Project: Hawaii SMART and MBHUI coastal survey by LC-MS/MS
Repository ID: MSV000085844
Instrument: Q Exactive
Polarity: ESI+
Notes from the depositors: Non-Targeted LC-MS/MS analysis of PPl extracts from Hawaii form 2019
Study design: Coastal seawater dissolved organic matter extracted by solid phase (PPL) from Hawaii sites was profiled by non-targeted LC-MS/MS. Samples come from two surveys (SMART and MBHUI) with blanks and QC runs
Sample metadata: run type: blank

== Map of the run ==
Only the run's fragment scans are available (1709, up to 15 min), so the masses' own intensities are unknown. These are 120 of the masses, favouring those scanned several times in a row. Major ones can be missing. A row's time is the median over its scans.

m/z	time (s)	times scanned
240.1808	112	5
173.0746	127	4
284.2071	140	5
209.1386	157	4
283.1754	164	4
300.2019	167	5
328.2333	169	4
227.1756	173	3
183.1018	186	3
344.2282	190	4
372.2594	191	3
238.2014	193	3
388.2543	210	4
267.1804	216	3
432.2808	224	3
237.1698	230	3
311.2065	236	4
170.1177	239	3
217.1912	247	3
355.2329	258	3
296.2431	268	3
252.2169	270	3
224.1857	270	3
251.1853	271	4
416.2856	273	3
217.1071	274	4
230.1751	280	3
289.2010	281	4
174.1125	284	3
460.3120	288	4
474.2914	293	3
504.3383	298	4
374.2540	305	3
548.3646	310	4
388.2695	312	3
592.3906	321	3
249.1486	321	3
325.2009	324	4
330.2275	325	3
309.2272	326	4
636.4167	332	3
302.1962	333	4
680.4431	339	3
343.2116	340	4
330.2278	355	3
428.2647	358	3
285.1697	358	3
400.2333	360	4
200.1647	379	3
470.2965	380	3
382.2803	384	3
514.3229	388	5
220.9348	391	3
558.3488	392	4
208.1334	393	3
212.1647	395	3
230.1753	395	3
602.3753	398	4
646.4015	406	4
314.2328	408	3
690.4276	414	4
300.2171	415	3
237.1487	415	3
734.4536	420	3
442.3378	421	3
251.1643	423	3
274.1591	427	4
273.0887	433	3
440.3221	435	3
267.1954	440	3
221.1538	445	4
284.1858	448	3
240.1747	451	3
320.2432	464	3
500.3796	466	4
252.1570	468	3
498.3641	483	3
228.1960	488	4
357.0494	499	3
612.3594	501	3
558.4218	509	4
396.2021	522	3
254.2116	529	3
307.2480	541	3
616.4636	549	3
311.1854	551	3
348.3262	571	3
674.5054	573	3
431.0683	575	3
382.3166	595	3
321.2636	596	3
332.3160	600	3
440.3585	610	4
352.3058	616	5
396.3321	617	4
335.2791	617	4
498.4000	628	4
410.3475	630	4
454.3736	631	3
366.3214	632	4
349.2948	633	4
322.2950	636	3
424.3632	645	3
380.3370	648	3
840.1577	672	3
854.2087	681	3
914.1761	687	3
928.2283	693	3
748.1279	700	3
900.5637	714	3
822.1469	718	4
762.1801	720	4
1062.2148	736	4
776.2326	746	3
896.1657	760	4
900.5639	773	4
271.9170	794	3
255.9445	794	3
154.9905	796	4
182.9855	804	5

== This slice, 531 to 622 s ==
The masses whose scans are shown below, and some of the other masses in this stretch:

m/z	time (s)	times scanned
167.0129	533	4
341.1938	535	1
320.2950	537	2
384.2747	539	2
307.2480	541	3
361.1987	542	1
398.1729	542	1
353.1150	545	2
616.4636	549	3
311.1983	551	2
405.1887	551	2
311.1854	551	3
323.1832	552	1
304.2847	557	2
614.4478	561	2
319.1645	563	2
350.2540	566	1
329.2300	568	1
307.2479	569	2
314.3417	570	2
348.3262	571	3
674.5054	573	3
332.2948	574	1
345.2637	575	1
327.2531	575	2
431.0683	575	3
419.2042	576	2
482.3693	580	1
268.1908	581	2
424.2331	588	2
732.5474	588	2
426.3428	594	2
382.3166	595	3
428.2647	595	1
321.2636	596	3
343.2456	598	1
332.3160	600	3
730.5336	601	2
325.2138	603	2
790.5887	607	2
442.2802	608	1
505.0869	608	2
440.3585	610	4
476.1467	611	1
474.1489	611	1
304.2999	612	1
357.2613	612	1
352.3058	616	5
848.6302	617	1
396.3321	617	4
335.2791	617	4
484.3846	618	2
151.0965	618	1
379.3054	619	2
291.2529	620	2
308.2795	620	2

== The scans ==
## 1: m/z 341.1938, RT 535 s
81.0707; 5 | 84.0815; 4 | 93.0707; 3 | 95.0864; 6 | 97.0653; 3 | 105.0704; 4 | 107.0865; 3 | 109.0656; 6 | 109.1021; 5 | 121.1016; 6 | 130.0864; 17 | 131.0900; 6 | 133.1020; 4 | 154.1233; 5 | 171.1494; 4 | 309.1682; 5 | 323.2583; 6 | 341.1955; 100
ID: Precursor loses CH4O to 309.1682. By mass alone: 154.1233 C9H16NO+, 133.1020 C10H13+, 121.1016 C9H13+, 109.1021 C8H13+, 109.0656 C7H9O+, 107.0865 C8H11+, 105.0704 C8H9+, 97.0653 C6H9O+, 95.0864 C7H11+, 93.0707 C7H9+, 84.0815 C5H10N+, 81.0707 C6H9+. Commonly read as 84.0815 (lysine or pipecolate immonium), though other structures fit.

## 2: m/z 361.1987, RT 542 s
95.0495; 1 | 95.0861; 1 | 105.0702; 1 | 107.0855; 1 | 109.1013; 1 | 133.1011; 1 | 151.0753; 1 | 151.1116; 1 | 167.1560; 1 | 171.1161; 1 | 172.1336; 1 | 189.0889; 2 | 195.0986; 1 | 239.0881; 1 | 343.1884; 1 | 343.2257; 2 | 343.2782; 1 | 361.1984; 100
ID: Best ion formula, uncertain: C19H30NaO5+. This ion alone may not settle the call.
Annotated peaks: 95.0495 = C6H7O+ | 95.0861 = C7H11+ | 105.0702 = C8H9+ | 107.0855 = C8H11+ | 109.1013 = C8H13+ | 133.1011 = C10H13+ | 151.0753 = C9H11O2+ | 151.1116 = C10H15O+ | 189.0889 = C10H14NaO2+ (C9H16O3 lost) | 343.1884 = C19H28NaO4+ (H2O lost) | 361.1984 = C19H30NaO5+ (precursor)

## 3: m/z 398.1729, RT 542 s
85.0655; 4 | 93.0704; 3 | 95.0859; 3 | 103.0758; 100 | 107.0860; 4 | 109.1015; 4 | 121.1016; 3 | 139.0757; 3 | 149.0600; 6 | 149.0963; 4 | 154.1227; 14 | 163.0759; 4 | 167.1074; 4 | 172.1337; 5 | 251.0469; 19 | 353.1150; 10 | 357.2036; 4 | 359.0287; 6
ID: Candidate ion formulas, none certain: C24H25NNaO3+, score 0.55; C19H29NO6P+, score 0.10. The first would be C24H25NO3 as [M+Na]+. Assuming C24H25NNaO3+: assigned product ions: 353.1150 C22H18NaO3+, 172.1337 C9H18NO2+, 167.1074 C10H15O2+, 163.0759 C10H11O2+, 154.1227 C9H16NO+, 149.0963 C10H13O+, 149.0600 C9H9O2+, 109.1015 C8H13+, 107.0860 C8H11+, 103.0758 C5H11O2+. Precursor loses C2H7N to 353.1150.

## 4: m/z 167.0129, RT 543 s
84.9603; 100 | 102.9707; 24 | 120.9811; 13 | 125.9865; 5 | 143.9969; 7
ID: Likely inorganic or metal-containing ion.

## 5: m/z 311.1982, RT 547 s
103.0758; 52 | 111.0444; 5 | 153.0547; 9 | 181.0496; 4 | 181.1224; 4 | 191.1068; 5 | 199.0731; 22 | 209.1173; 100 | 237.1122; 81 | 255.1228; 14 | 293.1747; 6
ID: Best ion formula, uncertain: C19H28NaO2+. This ion alone may not settle the call. Some main peaks are unassigned, so the spectrum may be mixed.

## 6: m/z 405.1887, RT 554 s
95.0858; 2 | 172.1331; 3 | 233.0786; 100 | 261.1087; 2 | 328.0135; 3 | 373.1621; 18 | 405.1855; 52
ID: No annotation.

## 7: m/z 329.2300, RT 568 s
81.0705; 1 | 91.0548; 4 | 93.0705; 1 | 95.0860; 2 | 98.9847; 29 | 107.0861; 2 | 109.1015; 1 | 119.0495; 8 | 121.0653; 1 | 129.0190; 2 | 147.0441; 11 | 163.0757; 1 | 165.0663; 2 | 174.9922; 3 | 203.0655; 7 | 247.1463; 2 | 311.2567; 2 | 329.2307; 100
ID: The ion is C16H34NaO5+. This ion alone may not settle the call.

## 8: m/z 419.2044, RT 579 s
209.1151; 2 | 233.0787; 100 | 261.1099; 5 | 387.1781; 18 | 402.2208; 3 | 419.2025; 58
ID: Candidate ion formulas, none certain: C16H36O10P+, score 0.49; C21H32NaO7+, score 0.44. Precursor loses CH4O to 387.1781.

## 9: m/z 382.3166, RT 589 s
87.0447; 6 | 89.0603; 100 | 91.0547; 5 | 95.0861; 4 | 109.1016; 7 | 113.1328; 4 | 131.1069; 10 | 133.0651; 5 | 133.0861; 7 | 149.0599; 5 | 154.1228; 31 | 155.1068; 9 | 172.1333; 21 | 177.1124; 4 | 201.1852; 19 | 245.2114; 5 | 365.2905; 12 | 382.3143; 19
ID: The ion is C19H44NO6+. Class: Organooxygen compounds.
Annotated peaks: 87.0447 = C4H7O2+ | 89.0603 = C4H9O2+ | 91.0547 = C7H7+ | 109.1016 = C8H13+ | 131.1069 = C7H15O2+ | 133.0651 = C9H9O+ | 133.0861 = C6H13O3+ | 154.1228 = C9H16NO+ | 155.1068 = C9H15O2+ | 172.1333 = C9H18NO2+ | 177.1124 = C8H17O4+ | 201.1852 = C12H25O2+ | 365.2905 = C19H41O6+ (NH3 lost) | 382.3143 = C19H44NO6+ (precursor)

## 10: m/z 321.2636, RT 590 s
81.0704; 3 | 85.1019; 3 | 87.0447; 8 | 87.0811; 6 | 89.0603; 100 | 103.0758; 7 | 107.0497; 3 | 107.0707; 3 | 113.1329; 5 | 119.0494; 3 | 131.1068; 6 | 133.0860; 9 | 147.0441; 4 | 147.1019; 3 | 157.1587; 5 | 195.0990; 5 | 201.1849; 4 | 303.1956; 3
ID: Likely formula C17H36O5 ([M+H]+, ion C17H37O5+). Class: Organooxygen compounds.
Annotated peaks: 87.0447 = C4H7O2+ | 87.0811 = C5H11O+ | 103.0758 = C5H11O2+ | 113.1329 = C8H17+ | 131.1068 = C7H15O2+ (C10H22O3 lost) | 157.1587 = C10H21O+ (C7H16O4 lost) | 201.1849 = C12H25O2+ (C5H12O3 lost)

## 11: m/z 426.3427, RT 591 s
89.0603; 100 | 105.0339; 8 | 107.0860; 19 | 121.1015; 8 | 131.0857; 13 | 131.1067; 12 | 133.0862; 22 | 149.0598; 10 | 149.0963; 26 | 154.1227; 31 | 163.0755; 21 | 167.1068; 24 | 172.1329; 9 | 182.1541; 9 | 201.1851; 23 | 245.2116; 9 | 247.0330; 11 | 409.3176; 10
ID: The ion is C21H48NO7+. Class: Organooxygen compounds.
Annotated peaks: 89.0603 = C4H9O2+ | 105.0339 = C7H5O+ | 107.0860 = C8H11+ | 121.1015 = C9H13+ | 131.0857 = C10H11+ | 131.1067 = C7H15O2+ | 133.0862 = C6H13O3+ | 149.0598 = C9H9O2+ | 149.0963 = C10H13O+ | 154.1227 = C9H16NO+ | 163.0755 = C10H11O2+ | 167.1068 = C10H15O2+ | 172.1329 = C9H18NO2+ | 182.1541 = C11H20NO+ | 201.1851 = C12H25O2+ | 409.3176 = C21H45O7+ (NH3 lost)

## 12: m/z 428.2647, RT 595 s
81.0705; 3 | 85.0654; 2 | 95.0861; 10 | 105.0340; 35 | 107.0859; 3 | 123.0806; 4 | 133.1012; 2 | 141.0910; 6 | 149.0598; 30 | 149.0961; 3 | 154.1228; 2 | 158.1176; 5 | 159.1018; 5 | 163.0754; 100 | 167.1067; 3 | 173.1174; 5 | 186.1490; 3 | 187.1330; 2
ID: Likely formula C22H34O7 ([M+NH4]+, ion C22H38NO7+).
Annotated peaks: 95.0861 = C7H11+ | 105.0340 = C7H5O+ | 123.0806 = C8H11O+ | 141.0910 = C8H13O2+ | 149.0598 = C9H9O2+ | 158.1176 = C8H16NO2+ | 159.1018 = C8H15O3+ | 163.0754 = C10H11O2+ | 173.1174 = C9H17O3+

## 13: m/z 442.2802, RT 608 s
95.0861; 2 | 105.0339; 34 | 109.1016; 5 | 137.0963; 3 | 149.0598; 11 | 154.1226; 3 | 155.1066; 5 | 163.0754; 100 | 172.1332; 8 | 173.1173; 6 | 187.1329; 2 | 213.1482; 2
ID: Best ion formula, uncertain: C23H40NO7+.
Annotated peaks: 105.0339 = C7H5O+ | 109.1016 = C8H13+ | 149.0598 = C9H9O2+ | 155.1066 = C9H15O2+ | 163.0754 = C10H11O2+ | 172.1332 = C9H18NO2+ | 173.1173 = C9H17O3+

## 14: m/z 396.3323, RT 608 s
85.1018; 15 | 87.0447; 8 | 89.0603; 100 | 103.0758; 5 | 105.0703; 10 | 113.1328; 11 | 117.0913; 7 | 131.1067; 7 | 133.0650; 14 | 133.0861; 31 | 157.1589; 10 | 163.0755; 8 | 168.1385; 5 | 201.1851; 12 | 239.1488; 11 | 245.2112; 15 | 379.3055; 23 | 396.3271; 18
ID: Best ion formula, uncertain: C20H46NO6+.
Annotated peaks: 85.1018 = C6H13+ | 87.0447 = C4H7O2+ | 89.0603 = C4H9O2+ | 103.0758 = C5H11O2+ | 105.0703 = C8H9+ | 113.1328 = C8H17+ | 117.0913 = C6H13O2+ | 131.1067 = C7H15O2+ | 133.0650 = C9H9O+ | 133.0861 = C6H13O3+ | 157.1589 = C10H21O+ | 168.1385 = C10H18NO+ | 201.1851 = C12H25O2+ | 239.1488 = C10H23O6+ (C10H23N lost) | 379.3055 = C20H43O6+ (NH3 lost)
Candidates for C20H42O6 [M+NH4]+, with the chance of each: 0.23 2-[2-[2-[2-(2-decoxyethoxy)ethoxy]ethoxy]ethoxy]ethanol, CCCCCCCCCCOCCOCCOCCOCCOCCO | 0.77 other

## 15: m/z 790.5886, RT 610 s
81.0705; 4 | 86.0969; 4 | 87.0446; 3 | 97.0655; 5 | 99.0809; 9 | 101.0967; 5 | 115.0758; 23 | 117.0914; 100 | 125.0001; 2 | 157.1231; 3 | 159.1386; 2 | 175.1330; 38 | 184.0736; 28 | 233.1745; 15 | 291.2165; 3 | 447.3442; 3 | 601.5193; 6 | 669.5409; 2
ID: [M+NH4]+ of C39H80O14, probably CC(O)COC(C)COC(C)COC(C)COC(C)COC(C)COC(C)COC(C)COC(C)COC(C)COC(C)COC(C)COC(C)CO. Class: Organooxygen compounds.
Annotated peaks: 81.0705 = C6H9+ | 97.0655 = C6H9O+ | 99.0809 = C6H11O+ | 101.0967 = C6H13O+ | 115.0758 = C6H11O2+ | 117.0914 = C6H13O2+ | 175.1330 = C9H19O3+ | 233.1745 = C12H25O4+
Candidates for C39H80O14 [M+NH4]+, with the chance of each: 0.74 CC(O)COC(C)COC(C)COC(C)COC(C)COC(C)COC(C)COC(C)COC(C)COC(C)COC(C)COC(C)COC(C)CO | 0.26 other

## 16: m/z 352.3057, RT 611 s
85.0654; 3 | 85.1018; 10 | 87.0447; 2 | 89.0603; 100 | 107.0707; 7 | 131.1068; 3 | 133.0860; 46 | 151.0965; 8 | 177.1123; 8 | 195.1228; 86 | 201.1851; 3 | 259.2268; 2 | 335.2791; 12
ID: Precursor loses NH3 to 335.2791. By mass alone: 107.0707 C4H11O3+, 89.0603 C4H9O2+, 85.1018 C6H13+. Commonly read as 89.0603 (polyethylene glycol unit), though other structures fit.

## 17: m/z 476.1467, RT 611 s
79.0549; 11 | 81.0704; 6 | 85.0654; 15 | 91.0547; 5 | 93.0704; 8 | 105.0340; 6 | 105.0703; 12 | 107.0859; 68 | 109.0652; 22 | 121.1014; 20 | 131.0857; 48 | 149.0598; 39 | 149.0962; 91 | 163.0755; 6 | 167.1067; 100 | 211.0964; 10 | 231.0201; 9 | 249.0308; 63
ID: By mass alone: 131.0857 C10H11+, 121.1014 C9H13+, 109.0652 C7H9O+, 107.0859 C8H11+, 105.0703 C8H9+, 93.0704 C7H9+, 91.0547 C7H7+, 85.0654 C5H9O+, 81.0704 C6H9+, 79.0549 C6H7+.

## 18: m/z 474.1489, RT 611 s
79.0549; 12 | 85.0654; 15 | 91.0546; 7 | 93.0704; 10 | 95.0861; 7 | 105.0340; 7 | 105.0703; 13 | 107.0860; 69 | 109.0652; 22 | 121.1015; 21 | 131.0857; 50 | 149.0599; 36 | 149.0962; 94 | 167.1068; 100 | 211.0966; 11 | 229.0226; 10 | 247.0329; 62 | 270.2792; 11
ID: By mass alone: 131.0857 C10H11+, 121.1015 C9H13+, 109.0652 C7H9O+, 107.0860 C8H11+, 105.0703 C8H9+, 95.0861 C7H11+, 93.0704 C7H9+, 91.0546 C7H7+, 85.0654 C5H9O+, 79.0549 C6H7+.

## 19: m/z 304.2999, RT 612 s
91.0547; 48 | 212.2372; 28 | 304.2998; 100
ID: Benzododecinium, CCCCCCCCCCCC[N+](C)(C)Cc1ccccc1 or a close isomer (C21H38N, [M]+). Class: Benzene and substituted derivatives.
Annotated peaks: 91.0547 = C7H7+ | 212.2372 = C14H30N+ (C7H8 lost) | 304.2998 = C21H38N+ (precursor)

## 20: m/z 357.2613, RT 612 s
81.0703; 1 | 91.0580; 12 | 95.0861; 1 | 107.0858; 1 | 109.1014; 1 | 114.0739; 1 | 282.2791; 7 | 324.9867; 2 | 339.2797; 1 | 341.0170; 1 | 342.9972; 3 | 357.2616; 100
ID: The ion is C18H38NaO5+. This ion alone may not settle the call.

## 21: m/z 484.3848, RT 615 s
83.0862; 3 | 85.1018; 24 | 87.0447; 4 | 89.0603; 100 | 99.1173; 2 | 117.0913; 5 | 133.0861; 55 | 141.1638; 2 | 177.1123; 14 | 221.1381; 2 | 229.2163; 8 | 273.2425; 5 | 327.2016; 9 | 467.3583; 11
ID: [M+NH4]+ of C24H50O8; a weak lead is CCCCCCCCCCOCCOCCOCCOCCOCCOCCOCCO or something close to it. Class: Organooxygen compounds.
Annotated peaks: 85.1018 = C6H13+ | 89.0603 = C4H9O2+ | 117.0913 = C6H13O2+ | 133.0861 = C6H13O3+ | 177.1123 = C8H17O4+ | 229.2163 = C14H29O2+ | 327.2016 = C14H31O8+ (C10H23N lost) | 467.3583 = C24H51O8+ (NH3 lost)

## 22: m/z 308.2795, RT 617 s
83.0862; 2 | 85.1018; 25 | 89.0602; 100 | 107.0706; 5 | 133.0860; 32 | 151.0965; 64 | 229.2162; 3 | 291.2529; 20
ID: [M+NH4]+ of C16H34O4; a weak lead is 2-[2-(2-decoxyethoxy)ethoxy]ethanol, CCCCCCCCCCOCCOCCOCCO or something close to it. Class: Organooxygen compounds.
Annotated peaks: 85.1018 = C6H13+ | 107.0706 = C4H11O3+ | 151.0965 = C6H15O4+ (C10H23N lost) | 291.2529 = C16H35O4+ (NH3 lost)

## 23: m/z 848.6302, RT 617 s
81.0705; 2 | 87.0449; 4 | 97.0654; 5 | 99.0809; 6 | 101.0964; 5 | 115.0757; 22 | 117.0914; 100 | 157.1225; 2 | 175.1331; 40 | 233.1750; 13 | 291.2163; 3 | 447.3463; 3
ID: [M+NH4]+ of C42H86O15, probably CC(O)COC(C)COC(C)COC(C)COC(C)COC(C)COC(C)COC(C)COC(C)COC(C)COC(C)COC(C)COC(C)COC(C)CO. Class: Organooxygen compounds.
Annotated peaks: 97.0654 = C6H9O+ | 99.0809 = C6H11O+ | 101.0964 = C6H13O+ | 115.0757 = C6H11O2+ | 117.0914 = C6H13O2+ | 175.1331 = C9H19O3+ | 233.1750 = C12H25O4+
Candidates for C42H86O15 [M+NH4]+, with the chance of each: 0.78 CC(O)COC(C)COC(C)COC(C)COC(C)COC(C)COC(C)COC(C)COC(C)COC(C)COC(C)COC(C)COC(C)COC(C)CO | 0.22 other

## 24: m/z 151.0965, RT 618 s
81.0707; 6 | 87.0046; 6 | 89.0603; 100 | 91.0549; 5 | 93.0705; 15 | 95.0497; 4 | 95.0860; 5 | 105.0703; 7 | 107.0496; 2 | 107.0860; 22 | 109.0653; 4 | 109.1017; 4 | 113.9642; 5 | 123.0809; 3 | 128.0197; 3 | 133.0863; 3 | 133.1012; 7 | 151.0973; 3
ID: [M+H]+ of C6H14O4, probably Triethylene glycol, OCCOCCOCCO. Class: Organooxygen compounds.
Annotated peaks: 89.0603 = C4H9O2+ (C2H6O2 lost) | 151.0973 = C6H15O4+ (precursor)
Candidates for C6H14O4 [M+H]+, with the chance of each: 0.77 Triethylene glycol, OCCOCCOCCO | 0.23 other

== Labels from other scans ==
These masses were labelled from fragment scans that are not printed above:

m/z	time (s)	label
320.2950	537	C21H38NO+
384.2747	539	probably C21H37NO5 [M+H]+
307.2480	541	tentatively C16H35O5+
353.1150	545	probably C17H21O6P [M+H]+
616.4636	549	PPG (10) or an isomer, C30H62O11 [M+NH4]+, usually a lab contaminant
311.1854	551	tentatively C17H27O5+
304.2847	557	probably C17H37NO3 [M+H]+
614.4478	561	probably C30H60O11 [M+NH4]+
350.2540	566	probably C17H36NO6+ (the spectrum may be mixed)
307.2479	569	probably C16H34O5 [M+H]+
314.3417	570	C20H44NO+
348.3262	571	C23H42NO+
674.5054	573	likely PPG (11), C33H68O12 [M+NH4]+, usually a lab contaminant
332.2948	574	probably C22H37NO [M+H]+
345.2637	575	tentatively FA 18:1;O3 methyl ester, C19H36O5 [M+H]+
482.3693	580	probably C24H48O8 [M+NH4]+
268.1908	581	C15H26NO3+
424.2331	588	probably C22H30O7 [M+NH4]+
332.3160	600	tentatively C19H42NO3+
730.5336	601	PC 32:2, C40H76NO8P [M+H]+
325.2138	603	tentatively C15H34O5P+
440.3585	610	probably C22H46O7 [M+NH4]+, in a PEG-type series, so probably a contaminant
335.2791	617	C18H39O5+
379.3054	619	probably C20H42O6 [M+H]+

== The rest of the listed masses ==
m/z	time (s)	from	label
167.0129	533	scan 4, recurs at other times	probably an inorganic or metal-containing ion (perhaps background, or a peak's tail)
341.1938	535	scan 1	not assigned
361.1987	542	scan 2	tentatively C19H30NaO5+
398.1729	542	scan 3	not assigned
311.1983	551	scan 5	tentatively C19H28NaO2+ (the spectrum may be mixed)
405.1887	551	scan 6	not assigned
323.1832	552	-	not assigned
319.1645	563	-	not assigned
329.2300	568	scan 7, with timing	probably [M+Na]+ of the molecule that gives 307.2479 (C16H34O5)
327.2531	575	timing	probably [M+H-H2O]+ of the molecule that gives 345.2637 (tentatively FA 18:1;O3 methyl ester)
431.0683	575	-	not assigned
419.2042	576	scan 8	not assigned
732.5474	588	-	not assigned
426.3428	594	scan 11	C21H48NO7+
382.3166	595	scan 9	C19H44NO6+
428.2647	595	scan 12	probably C22H34O7 [M+NH4]+
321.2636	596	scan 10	probably C17H36O5 [M+H]+
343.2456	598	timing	probably [M+Na]+ of the molecule that gives 321.2636 (C17H36O5)
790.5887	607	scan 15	likely CC(O)COC(C)COC(C)COC(C)COC(C)COC(C)COC(C)COC(C)COC(C)COC(C)COC(C)COC(C)COC(C)CO, C39H80O14 [M+NH4]+, usually a lab contaminant
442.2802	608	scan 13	tentatively C23H40NO7+
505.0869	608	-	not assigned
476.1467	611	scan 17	not assigned
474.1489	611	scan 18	not assigned
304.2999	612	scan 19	Benzododecinium or an isomer, C21H38N [M]+, usually a lab contaminant
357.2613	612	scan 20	probably C18H38NaO5+
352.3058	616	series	likely an ethoxylated polymer, in a series 44.026 Da apart in neutral mass
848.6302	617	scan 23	likely CC(O)COC(C)COC(C)COC(C)COC(C)COC(C)COC(C)COC(C)COC(C)COC(C)COC(C)COC(C)COC(C)COC(C)CO, C42H86O15 [M+NH4]+, usually a lab contaminant
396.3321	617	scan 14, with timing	probably [M+NH4]+ of the molecule that gives 379.3054 (C20H42O6)
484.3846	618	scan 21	tentatively CCCCCCCCCCOCCOCCOCCOCCOCCOCCOCCO or an isomer, C24H50O8 [M+NH4]+, usually a lab contaminant
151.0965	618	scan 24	likely Triethylene glycol, C6H14O4 [M+H]+, usually a lab contaminant
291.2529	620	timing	probably [M+H]+ of the molecule that gives 308.2795 (tentatively 2-[2-(2-decoxyethoxy)ethoxy]ethanol or an isomer), usually a lab contaminant
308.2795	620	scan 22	tentatively 2-[2-(2-decoxyethoxy)ethoxy]ethanol or an isomer, C16H34O4 [M+NH4]+, usually a lab contaminant

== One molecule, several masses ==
- At 569 s, 2 masses probably come from one molecule, C16H34O5: 307.2479 [M+H]+ and 329.2300 [M+Na]+.
- At 575 s, 2 masses probably come from one molecule, tentatively FA 18:1;O3 methyl ester (C19H36O5): 345.2637 [M+H]+ and 327.2531 [M+H-H2O]+.
- At 596 s, 2 masses probably come from one molecule, C17H36O5: 321.2636 [M+H]+ and 343.2456 [M+Na]+.
- At 619 s, 2 masses probably come from one molecule, C20H42O6: 379.3054 [M+H]+ and 396.3321 [M+NH4]+.
- At 620 s, 2 masses probably come from one molecule, tentatively 2-[2-(2-decoxyethoxy)ethoxy]ethanol or an isomer (C16H34O4), usually a lab contaminant: 308.2795 [M+NH4]+ and 291.2529 [M+H]+.